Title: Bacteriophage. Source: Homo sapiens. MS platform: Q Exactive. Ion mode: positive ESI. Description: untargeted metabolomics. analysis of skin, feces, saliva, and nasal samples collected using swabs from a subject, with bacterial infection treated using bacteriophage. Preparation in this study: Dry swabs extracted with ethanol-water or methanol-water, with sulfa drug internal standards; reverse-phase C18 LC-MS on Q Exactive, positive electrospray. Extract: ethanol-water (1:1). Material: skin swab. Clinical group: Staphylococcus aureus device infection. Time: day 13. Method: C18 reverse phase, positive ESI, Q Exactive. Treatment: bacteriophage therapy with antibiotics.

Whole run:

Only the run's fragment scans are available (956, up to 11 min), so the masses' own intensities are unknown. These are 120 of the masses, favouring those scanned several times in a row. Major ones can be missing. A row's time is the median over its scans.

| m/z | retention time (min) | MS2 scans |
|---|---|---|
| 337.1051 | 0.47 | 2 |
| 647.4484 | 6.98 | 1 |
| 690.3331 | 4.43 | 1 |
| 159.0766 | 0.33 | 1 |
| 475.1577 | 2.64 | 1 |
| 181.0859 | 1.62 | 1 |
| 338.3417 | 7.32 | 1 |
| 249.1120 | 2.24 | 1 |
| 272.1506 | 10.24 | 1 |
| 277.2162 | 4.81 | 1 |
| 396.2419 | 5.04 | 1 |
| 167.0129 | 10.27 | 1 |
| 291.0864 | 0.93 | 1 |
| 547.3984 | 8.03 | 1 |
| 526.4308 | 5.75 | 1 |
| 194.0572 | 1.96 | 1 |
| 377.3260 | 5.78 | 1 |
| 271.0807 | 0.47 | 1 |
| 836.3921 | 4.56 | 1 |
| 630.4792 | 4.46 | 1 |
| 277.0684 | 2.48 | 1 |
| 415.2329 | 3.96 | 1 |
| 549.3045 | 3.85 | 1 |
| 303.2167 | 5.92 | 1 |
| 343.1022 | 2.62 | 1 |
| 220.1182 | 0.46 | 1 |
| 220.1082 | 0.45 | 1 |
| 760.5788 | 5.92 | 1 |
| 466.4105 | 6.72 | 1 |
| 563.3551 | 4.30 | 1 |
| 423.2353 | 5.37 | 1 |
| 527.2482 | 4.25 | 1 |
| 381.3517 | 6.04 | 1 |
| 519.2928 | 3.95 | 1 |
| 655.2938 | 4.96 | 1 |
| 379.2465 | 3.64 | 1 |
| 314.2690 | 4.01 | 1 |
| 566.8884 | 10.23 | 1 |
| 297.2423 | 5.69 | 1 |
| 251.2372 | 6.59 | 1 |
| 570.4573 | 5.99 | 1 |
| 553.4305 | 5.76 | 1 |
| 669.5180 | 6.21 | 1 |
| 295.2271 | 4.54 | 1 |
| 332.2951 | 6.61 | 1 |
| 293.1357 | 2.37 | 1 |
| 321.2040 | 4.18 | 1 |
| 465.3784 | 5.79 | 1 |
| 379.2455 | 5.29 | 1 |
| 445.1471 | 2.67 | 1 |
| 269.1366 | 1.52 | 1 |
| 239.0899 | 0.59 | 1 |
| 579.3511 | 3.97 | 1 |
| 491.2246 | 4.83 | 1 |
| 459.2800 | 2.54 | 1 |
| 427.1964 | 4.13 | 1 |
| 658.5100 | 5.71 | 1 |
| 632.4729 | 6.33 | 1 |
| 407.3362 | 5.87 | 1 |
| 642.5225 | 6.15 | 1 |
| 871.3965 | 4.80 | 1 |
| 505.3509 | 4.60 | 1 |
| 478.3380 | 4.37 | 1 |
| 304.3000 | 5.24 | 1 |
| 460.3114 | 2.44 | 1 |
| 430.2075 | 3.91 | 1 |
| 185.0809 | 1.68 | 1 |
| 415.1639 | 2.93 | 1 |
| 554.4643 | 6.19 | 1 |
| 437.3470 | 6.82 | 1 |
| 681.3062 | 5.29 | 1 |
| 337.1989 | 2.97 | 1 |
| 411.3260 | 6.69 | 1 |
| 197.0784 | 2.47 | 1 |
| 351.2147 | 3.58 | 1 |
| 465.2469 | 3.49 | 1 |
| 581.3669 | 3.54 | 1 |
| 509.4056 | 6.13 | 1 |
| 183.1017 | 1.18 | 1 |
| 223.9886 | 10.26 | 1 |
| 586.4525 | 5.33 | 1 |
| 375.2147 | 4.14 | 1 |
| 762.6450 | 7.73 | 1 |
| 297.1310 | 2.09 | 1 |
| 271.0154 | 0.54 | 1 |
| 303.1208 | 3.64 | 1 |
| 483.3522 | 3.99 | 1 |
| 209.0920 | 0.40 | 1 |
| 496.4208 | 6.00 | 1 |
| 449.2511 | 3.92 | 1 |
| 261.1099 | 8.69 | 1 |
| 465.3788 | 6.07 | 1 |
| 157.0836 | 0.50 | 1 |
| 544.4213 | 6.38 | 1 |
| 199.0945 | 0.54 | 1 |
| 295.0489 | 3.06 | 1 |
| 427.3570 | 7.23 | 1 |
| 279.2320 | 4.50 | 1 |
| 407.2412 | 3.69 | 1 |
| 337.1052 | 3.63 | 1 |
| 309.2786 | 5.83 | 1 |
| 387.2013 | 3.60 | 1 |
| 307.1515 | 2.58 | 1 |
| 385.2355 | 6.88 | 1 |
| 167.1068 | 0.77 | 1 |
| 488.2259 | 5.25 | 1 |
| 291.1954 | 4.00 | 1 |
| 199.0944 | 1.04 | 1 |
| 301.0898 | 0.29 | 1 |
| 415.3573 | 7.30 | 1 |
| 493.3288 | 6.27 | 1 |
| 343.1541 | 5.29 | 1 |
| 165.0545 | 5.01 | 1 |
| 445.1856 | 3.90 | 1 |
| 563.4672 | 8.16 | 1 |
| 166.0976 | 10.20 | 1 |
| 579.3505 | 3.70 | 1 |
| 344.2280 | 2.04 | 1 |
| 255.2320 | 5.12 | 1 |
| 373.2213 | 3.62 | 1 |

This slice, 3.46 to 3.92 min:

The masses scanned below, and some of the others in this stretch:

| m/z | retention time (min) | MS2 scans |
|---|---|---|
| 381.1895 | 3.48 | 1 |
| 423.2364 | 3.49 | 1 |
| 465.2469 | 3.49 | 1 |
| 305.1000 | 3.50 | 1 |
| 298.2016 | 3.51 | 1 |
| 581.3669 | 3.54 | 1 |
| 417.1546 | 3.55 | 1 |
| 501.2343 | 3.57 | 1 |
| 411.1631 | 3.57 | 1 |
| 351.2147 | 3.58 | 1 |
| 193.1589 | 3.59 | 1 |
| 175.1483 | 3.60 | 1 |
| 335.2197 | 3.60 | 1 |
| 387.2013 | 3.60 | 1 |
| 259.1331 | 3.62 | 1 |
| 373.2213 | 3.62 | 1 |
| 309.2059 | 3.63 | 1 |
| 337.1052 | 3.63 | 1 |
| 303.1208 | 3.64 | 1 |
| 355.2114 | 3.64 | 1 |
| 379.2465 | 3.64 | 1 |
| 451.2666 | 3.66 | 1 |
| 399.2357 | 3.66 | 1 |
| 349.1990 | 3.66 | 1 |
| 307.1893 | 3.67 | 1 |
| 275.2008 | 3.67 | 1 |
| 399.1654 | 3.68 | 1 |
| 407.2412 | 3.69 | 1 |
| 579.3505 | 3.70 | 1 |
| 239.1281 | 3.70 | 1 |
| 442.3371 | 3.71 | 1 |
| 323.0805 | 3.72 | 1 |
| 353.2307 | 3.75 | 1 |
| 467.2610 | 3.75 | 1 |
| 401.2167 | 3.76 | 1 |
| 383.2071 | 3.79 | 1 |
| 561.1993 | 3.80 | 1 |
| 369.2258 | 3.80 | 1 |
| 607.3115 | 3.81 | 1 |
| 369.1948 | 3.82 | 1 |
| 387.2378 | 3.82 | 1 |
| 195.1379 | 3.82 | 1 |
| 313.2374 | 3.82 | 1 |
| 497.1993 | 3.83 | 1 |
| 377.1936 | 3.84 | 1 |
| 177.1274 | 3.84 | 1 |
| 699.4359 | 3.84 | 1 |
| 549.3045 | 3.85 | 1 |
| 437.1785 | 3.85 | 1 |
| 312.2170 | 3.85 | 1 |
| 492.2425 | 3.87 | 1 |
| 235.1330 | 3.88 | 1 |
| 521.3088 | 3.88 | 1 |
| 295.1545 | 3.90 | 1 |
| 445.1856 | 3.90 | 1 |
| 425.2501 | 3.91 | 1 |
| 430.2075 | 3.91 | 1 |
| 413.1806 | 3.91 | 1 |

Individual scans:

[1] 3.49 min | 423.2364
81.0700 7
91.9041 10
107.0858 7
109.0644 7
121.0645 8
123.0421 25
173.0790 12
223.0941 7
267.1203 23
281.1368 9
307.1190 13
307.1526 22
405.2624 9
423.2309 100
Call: Fragments with one fitting formula: 107.0858 C8H11+, 81.0700 C6H9+. Tentative formulas, best first: C21H36NaO7+, score 0.09. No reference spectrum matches.

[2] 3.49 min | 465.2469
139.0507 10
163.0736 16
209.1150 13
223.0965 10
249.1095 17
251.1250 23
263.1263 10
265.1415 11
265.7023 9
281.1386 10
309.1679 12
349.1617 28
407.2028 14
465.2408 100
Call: Fragments with one fitting formula: 139.0507 C6H7N2O2+. Tentative formulas, best first: C21H33N6O6+, score 0.10. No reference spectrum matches.

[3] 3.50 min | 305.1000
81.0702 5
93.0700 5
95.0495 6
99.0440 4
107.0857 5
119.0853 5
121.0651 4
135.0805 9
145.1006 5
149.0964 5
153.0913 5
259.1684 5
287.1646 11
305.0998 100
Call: Best ion formula, uncertain: C14H18NaO6+. A better scan would help confirm this.
Peak assignments: 305.0998 C14H18NaO6+ (precursor); 153.0913 C9H13O2+; 149.0964 C10H13O+; 145.1006 C11H13+; 135.0805 C9H11O+; 121.0651 C8H9O+; 119.0853 C9H11+; 107.0857 C8H11+; 99.0440 C5H7O2+; 95.0495 C6H7O+; 93.0700 C7H9+; 81.0702 C6H9+
Candidates for C14H18O6 [M+Na]+, with the chance of each: 0.15 diethyl 2,5-dioxobicyclo[2.2.2]octane-1,4-dicarboxylate, CCOC(=O)C12CCC(C(=O)OCC)(CC1=O)C(=O)C2; 0.85 something else

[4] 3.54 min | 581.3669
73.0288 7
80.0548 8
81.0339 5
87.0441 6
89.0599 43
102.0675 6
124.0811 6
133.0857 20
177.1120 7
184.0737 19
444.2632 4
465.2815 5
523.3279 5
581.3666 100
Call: Fragments with one fitting formula: 133.0857 C6H13O3+, 89.0599 C4H9O2+, 87.0441 C4H7O2+, 81.0339 C5H5O+, 73.0288 C3H5O2+. Possible markers: 133.0857 (polyethylene glycol unit), 89.0599 (polyethylene glycol unit). No confident formula. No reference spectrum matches.

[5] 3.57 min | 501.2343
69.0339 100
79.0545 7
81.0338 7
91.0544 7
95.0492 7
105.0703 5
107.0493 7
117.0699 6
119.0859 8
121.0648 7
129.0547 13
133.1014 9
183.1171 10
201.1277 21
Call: Tentative formulas, best first: C24H37O11+, score 0.57; C25H33N4O7+, score 0.20. If C24H37O11+: peaks explained: 201.1277 C14H17O+, 183.1171 C14H15+, 133.1014 C10H13+, 129.0547 C6H9O3+, 121.0648 C8H9O+, 119.0859 C9H11+, 117.0699 C9H9+, 107.0493 C7H7O+, 105.0703 C8H9+, 95.0492 C6H7O+, 91.0544 C7H7+, 81.0338 C5H5O+, 79.0545 C6H7+, 69.0339 C4H5O+. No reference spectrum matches.

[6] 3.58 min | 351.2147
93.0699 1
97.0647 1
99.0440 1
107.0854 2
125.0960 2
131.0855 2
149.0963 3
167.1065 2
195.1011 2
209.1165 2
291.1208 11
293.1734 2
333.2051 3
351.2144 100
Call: Best ion formula, uncertain: C18H32NaO5+. Another ion of the same compound would help confirm this.
Peak assignments: 351.2144 C18H32NaO5+ (precursor); 333.2051 C18H30NaO4+ (H2O lost); 293.1734 C15H26NaO4+ (C3H6O lost); 209.1165 C12H17O3+; 195.1011 C11H15O3+; 167.1065 C10H15O2+; 149.0963 C10H13O+; 131.0855 C10H11+; 125.0960 C8H13O+; 107.0854 C8H11+; 99.0440 C5H7O2+; 97.0647 C6H9O+; 93.0699 C7H9+

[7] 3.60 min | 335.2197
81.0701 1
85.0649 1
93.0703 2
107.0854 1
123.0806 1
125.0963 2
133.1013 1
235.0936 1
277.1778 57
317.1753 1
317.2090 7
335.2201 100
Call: Ion formula C18H32NaO4+; adduct and structure open. A better scan would help confirm this.
Peak assignments: 335.2201 C18H32NaO4+ (precursor); 317.2090 C18H30NaO3+ (H2O lost); 277.1778 C15H26NaO3+ (C3H6O lost)
Candidates for C18H32O4 [M+Na]+, with the chance of each: 0.13 CC(C)=CCCC(C)(O)C1CCC(C)(C2COC(C)(C)O2)O1; 0.87 something else

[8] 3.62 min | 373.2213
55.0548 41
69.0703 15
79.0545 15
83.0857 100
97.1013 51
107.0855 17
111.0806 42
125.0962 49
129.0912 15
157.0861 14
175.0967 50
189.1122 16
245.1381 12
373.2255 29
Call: Best ion formula, uncertain: C19H33O7+.
Peak assignments: 373.2255 C19H33O7+ (precursor); 245.1381 C12H21O5+; 189.1122 C9H17O4+; 175.0967 C8H15O4+; 157.0861 C8H13O3+; 129.0912 C7H13O2+; 125.0962 C8H13O+; 111.0806 C7H11O+; 107.0855 C8H11+; 97.1013 C7H13+; 83.0857 C6H11+; 79.0545 C6H7+; 69.0703 C5H9+; 55.0548 C4H7+

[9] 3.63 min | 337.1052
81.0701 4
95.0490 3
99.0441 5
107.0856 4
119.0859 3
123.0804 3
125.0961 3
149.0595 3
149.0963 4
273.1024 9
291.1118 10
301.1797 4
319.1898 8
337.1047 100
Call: Best ion formula, uncertain: C18H18NaO5+. This spectrum alone may not be enough to confirm it.
Peak assignments: 337.1047 C18H18NaO5+ (precursor); 149.0963 C10H13O+; 149.0595 C9H9O2+; 125.0961 C8H13O+; 123.0804 C8H11O+; 119.0859 C9H11+; 107.0856 C8H11+; 99.0441 C5H7O2+; 95.0490 C6H7O+; 81.0701 C6H9+

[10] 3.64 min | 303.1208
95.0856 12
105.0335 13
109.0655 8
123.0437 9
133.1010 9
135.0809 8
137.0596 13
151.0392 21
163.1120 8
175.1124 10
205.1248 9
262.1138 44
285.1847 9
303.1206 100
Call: Best ion formula, uncertain: C15H20NaO5+.
Peak assignments: 303.1206 C15H20NaO5+ (precursor); 175.1124 C12H15O+; 163.1120 C11H15O+; 151.0392 C8H7O3+; 137.0596 C8H9O2+; 135.0809 C9H11O+; 133.1010 C10H13+; 123.0437 C7H7O2+; 109.0655 C7H9O+; 105.0335 C7H5O+; 95.0856 C7H11+
Candidates for C15H20O5 [M+Na]+, with the chance of each: 0.22 Phaseic acid, CC(C=CC1(O)C2(C)COC1(C)CC(=O)C2)=CC(=O)O; 0.78 something else

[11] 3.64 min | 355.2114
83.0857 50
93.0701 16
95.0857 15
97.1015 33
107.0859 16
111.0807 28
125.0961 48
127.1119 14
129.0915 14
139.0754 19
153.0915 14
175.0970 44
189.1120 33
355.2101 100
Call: Best ion formula, uncertain: C19H31O6+.
Peak assignments: 355.2101 C19H31O6+ (precursor); 189.1120 C9H17O4+; 175.0970 C8H15O4+; 153.0915 C9H13O2+; 139.0754 C8H11O2+; 129.0915 C7H13O2+; 127.1119 C8H15O+; 125.0961 C8H13O+; 111.0807 C7H11O+; 107.0859 C8H11+; 97.1015 C7H13+; 95.0857 C7H11+; 93.0701 C7H9+; 83.0857 C6H11+

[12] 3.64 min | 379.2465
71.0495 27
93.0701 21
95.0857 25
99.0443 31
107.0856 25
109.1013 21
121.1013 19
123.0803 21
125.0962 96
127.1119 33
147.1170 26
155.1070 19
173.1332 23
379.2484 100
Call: Ion C22H35O5+, likely [M+H]+ of C22H34O5; structure open.
Peak assignments: 379.2484 C22H35O5+ (precursor); 173.1332 C13H17+; 155.1070 C9H15O2+; 147.1170 C11H15+; 127.1119 C8H15O+; 125.0962 C8H13O+; 123.0803 C8H11O+; 121.1013 C9H13+; 109.1013 C8H13+; 107.0856 C8H11+; 99.0443 C5H7O2+; 95.0857 C7H11+; 93.0701 C7H9+; 71.0495 C4H7O+

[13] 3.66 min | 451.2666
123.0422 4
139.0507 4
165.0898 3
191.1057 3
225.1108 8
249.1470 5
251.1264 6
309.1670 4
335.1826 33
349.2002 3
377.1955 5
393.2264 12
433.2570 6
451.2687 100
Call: Best ion formula, uncertain: C23H40NaO7+. A better scan would help confirm this.
Peak assignments: 451.2687 C23H40NaO7+ (precursor); 433.2570 C23H38NaO6+ (H2O lost); 335.1826 C17H28NaO5+; 309.1670 C15H26NaO5+; 251.1264 C12H20NaO4+; 249.1470 C13H22NaO3+; 225.1108 C10H18NaO4+; 165.0898 C8H14NaO2+; 123.0422 C5H8NaO2+

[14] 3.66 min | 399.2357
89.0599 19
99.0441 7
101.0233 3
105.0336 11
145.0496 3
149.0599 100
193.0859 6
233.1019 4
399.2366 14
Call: Ion C19H36NaO7+, likely [M+Na]+ of C19H36O7; structure open. A better scan would help confirm this.
Peak assignments: 399.2366 C19H36NaO7+ (precursor); 193.0859 C11H13O3+; 149.0599 C9H9O2+; 105.0336 C7H5O+; 99.0441 C5H7O2+; 89.0599 C4H9O2+

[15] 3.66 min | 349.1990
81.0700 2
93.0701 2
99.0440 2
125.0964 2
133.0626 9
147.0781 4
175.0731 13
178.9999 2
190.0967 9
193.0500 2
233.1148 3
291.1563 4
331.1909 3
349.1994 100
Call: Ion C18H30NaO5+, likely [M+Na]+ of C18H30O5; structure open. Another ion of the same compound would help confirm this.
Peak assignments: 349.1994 C18H30NaO5+ (precursor); 291.1563 C15H24NaO4+ (C3H6O lost); 233.1148 C12H18NaO3+; 175.0731 C9H12NaO2+; 147.0781 C8H12NaO+; 133.0626 C7H10NaO+; 125.0964 C8H13O+; 99.0440 C5H7O2+; 93.0701 C7H9+; 81.0700 C6H9+

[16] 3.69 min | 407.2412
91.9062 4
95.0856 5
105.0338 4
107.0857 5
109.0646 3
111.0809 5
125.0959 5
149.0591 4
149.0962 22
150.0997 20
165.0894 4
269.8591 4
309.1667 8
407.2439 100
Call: Fragments with one fitting formula: 149.0962 C10H13O+, 125.0959 C8H13O+, 111.0809 C7H11O+, 109.0646 C7H9O+, 107.0857 C8H11+, 95.0856 C7H11+. No confident formula. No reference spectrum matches.

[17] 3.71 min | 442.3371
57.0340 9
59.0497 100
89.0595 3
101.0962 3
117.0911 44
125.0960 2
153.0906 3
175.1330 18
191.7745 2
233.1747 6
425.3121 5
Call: [M+NH4]+ of C21H44O8, probably PPG (7), CC(O)COC(C)COC(C)COC(C)COC(C)COC(C)COC(C)CO. Likely class: Organooxygen compounds.
Peak assignments: 425.3121 C21H45O8+ (NH3 lost); 233.1747 C12H25O4+; 175.1330 C9H19O3+; 117.0911 C6H13O2+; 59.0497 C3H7O+; 57.0340 C3H5O+
Candidates for C21H44O8 [M+NH4]+, with the chance of each: 0.86 PPG (7), CC(O)COC(C)COC(C)COC(C)COC(C)COC(C)COC(C)CO; 0.03 CC(O)COCC(C)OCC(C)OCC(C)OCC(C)OCC(C)OCC(C)O; 0.11 something else

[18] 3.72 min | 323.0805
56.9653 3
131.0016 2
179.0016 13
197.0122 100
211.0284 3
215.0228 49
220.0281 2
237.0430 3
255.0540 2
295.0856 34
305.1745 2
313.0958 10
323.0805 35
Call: Reads as metal adduct ion.

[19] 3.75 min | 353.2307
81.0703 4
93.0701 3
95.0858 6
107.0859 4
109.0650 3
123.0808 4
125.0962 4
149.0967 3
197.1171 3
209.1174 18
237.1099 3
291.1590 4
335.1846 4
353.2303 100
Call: Best ion formula, uncertain: C18H34NaO5+. Another ion of the same compound would help confirm this.
Peak assignments: 353.2303 C18H34NaO5+ (precursor); 237.1099 C11H18NaO4+; 197.1171 C11H17O3+; 149.0967 C10H13O+; 125.0962 C8H13O+; 123.0808 C8H11O+; 109.0650 C7H9O+; 107.0859 C8H11+; 95.0858 C7H11+; 93.0701 C7H9+; 81.0703 C6H9+

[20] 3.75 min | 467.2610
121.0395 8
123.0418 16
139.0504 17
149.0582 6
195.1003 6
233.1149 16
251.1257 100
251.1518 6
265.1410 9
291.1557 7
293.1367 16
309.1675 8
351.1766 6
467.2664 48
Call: Best ion formula, uncertain: C23H40NaO8+.
Peak assignments: 467.2664 C23H40NaO8+ (precursor); 309.1675 C15H26NaO5+; 293.1367 C14H22NaO5+; 265.1410 C13H22NaO4+; 251.1257 C12H20NaO4+; 233.1149 C12H18NaO3+; 195.1003 C9H16NaO3+; 149.0582 C7H10NaO2+; 123.0418 C5H8NaO2+

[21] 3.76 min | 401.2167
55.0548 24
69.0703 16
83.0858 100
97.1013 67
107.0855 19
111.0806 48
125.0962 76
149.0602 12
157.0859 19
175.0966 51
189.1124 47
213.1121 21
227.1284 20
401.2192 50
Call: Best ion formula, uncertain: C20H33O8+.
Peak assignments: 401.2192 C20H33O8+ (precursor); 227.1284 C12H19O4+; 213.1121 C11H17O4+; 189.1124 C9H17O4+; 175.0966 C8H15O4+; 157.0859 C8H13O3+; 149.0602 C9H9O2+; 125.0962 C8H13O+; 111.0806 C7H11O+; 107.0855 C8H11+; 97.1013 C7H13+; 83.0858 C6H11+; 69.0703 C5H9+; 55.0548 C4H7+

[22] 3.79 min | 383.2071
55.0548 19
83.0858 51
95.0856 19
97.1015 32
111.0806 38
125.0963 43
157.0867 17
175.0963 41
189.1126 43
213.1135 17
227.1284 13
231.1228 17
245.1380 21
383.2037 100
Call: Tentative formulas, best first: C20H31O7+, score 0.83. If C20H31O7+: fragment formulas: 245.1380 C12H21O5+, 231.1228 C11H19O5+, 227.1284 C12H19O4+, 189.1126 C9H17O4+, 175.0963 C8H15O4+, 157.0867 C8H13O3+, 125.0963 C8H13O+, 111.0806 C7H11O+, 97.1015 C7H13+, 95.0856 C7H11+, 83.0858 C6H11+, 55.0548 C4H7+. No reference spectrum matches.

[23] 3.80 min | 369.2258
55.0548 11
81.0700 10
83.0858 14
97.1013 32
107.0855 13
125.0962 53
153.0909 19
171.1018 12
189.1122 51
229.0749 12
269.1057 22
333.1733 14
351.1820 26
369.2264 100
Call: Fragments with one fitting formula: 171.1018 C9H15O3+, 125.0962 C8H13O+, 107.0855 C8H11+, 97.1013 C7H13+, 83.0858 C6H11+, 81.0700 C6H9+, 55.0548 C4H7+. No confident formula. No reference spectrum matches.

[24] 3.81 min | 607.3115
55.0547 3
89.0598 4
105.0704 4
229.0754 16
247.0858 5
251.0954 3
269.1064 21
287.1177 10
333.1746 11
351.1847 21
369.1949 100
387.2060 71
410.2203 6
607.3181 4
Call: Best ion formula, uncertain: C33H43N4O7+. A better scan would help confirm this.
Peak assignments: 607.3181 C33H43N4O7+ (precursor); 387.2060 C25H27N2O2+; 369.1949 C22H27NO4+•; 351.1847 C25H23N2+; 287.1177 C19H15N2O+; 229.0754 C16H9N2+

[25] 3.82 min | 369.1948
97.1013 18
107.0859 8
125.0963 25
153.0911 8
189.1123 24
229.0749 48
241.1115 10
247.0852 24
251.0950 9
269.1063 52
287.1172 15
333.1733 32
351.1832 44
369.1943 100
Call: Losses from the precursor: 2 H2O to 333.1733. Fragments with one fitting formula: 125.0963 C8H13O+, 107.0859 C8H11+, 97.1013 C7H13+. Tentative formulas, best first: C16H33O7S+, score 0.19. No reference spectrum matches.

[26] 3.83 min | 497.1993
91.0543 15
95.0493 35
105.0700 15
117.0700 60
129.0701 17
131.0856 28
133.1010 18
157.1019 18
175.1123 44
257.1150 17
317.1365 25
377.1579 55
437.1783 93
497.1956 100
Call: Losses from the precursor: C2H4O2 to 437.1783, C6H12O6 to 317.1365. Fragments with one fitting formula: 157.1019 C12H13+, 133.1010 C10H13+, 131.0856 C10H11+, 129.0701 C10H9+, 117.0700 C9H9+, 105.0700 C8H9+, 95.0493 C6H7O+, 91.0543 C7H7+. Possible markers: 91.0543 (benzyl or tropylium). Tentative formulas, best first: C22H34NaO11+, score 0.20. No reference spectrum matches.

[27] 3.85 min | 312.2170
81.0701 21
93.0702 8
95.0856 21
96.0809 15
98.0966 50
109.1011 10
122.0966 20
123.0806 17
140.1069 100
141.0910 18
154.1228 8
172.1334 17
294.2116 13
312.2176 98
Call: Ion formula C17H30NO4+; adduct and structure open.
Peak assignments: 312.2176 C17H30NO4+ (precursor); 172.1334 C9H18NO2+; 154.1228 C9H16NO+; 141.0910 C8H13O2+; 140.1069 C8H14NO+; 123.0806 C8H11O+; 122.0966 C8H12N+; 109.1011 C8H13+; 98.0966 C6H12N+; 96.0809 C6H10N+; 95.0856 C7H11+; 93.0702 C7H9+; 81.0701 C6H9+

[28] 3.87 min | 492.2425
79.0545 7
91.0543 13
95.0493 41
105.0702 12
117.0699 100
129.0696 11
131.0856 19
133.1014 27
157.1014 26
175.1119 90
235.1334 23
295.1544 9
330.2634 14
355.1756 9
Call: Ion C22H38NO11+, likely [M+NH4]+ of C22H34O11; structure open.
Peak assignments: 355.1756 C18H27O7+; 330.2634 C18H36NO4+; 295.1544 C16H23O5+; 235.1334 C14H19O3+; 175.1119 C12H15O+; 157.1014 C12H13+; 133.1014 C10H13+; 131.0856 C10H11+; 129.0696 C10H9+; 117.0699 C9H9+; 105.0702 C8H9+; 95.0493 C6H7O+; 91.0543 C7H7+; 79.0545 C6H7+

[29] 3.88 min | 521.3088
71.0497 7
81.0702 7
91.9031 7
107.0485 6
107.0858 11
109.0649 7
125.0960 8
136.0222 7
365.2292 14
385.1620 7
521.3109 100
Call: Best ion formula, uncertain: C24H50KO9+. Another ion of the same compound would help confirm this.
Peak assignments: 521.3109 C24H50KO9+ (precursor); 125.0960 C8H13O+; 109.0649 C7H9O+; 107.0858 C8H11+; 107.0485 C7H7O+; 81.0702 C6H9+; 71.0497 C4H7O+

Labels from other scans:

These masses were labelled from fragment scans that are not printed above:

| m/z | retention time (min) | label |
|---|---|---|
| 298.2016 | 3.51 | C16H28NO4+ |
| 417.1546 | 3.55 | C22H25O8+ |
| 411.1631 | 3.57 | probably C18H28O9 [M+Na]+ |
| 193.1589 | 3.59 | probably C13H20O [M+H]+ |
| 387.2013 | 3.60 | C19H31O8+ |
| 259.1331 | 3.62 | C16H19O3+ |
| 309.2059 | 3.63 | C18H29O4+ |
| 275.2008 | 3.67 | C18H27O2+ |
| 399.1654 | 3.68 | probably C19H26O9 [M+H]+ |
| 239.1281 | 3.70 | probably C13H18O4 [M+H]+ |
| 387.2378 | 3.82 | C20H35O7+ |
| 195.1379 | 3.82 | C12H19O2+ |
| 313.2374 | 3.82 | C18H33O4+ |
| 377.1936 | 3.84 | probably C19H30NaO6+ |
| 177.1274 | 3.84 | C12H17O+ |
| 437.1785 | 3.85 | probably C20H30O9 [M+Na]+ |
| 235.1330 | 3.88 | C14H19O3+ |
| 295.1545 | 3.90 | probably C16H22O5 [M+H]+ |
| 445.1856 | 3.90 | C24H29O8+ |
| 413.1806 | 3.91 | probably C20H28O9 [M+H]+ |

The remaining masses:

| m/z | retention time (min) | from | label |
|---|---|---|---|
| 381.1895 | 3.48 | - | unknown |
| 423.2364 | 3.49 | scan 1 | unknown |
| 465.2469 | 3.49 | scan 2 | unknown |
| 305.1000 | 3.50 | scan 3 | tentatively C14H18NaO6+ |
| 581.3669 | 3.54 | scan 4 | unknown |
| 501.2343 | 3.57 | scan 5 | unknown |
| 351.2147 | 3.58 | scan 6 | tentatively C18H32NaO5+ |
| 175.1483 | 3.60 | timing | probably [M+H-H2O]+ of the molecule that gives 193.1589 (C13H20O) |
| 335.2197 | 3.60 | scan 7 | probably C18H32NaO4+ |
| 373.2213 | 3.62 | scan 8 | tentatively C19H33O7+ |
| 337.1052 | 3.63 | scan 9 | tentatively C18H18NaO5+ |
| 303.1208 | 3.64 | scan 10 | tentatively C15H20NaO5+ |
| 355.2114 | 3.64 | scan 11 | tentatively C19H31O6+ |
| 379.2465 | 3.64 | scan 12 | probably C22H34O5 [M+H]+ |
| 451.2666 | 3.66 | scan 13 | tentatively C23H40NaO7+ |
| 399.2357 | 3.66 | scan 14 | probably C19H36O7 [M+Na]+ |
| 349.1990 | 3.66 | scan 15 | probably C18H30O5 [M+Na]+ |
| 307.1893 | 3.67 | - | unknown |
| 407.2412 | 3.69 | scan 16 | unknown |
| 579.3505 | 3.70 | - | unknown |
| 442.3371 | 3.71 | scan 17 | likely PPG (7), C21H44O8 [M+NH4]+, usually a lab contaminant |
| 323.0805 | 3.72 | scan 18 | probably a metal adduct ion |
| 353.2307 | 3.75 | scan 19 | tentatively C18H34NaO5+ |
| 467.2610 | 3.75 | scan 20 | tentatively C23H40NaO8+ |
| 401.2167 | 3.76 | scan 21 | tentatively C20H33O8+ |
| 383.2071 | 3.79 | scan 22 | unknown |
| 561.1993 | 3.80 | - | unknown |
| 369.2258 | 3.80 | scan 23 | unknown |
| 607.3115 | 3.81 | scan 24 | tentatively C33H43N4O7+ |
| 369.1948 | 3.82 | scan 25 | unknown |
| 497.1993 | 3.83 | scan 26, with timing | probably [M+Na]+ of the molecule that gives 492.2425 (C22H34O11) |
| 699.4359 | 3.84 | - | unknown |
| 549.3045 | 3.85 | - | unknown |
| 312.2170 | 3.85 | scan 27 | C17H30NO4+ |
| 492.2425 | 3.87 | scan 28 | probably C22H34O11 [M+NH4]+ |
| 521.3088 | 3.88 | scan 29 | tentatively C24H50KO9+ |
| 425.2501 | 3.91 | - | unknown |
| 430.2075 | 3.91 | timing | probably [M+NH4]+ of the molecule that gives 413.1806 (C20H28O9) |

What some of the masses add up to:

- At 3.59 min, 2 masses probably come from one molecule, C13H20O: 193.1589 [M+H]+ and 175.1483 [M+H-H2O]+.
- At 3.87 min, 2 masses probably come from one molecule, C22H34O11: 492.2425 [M+NH4]+ and 497.1993 [M+Na]+.
- At 3.91 min, 2 masses probably come from one molecule, C20H28O9: 413.1806 [M+H]+ and 430.2075 [M+NH4]+.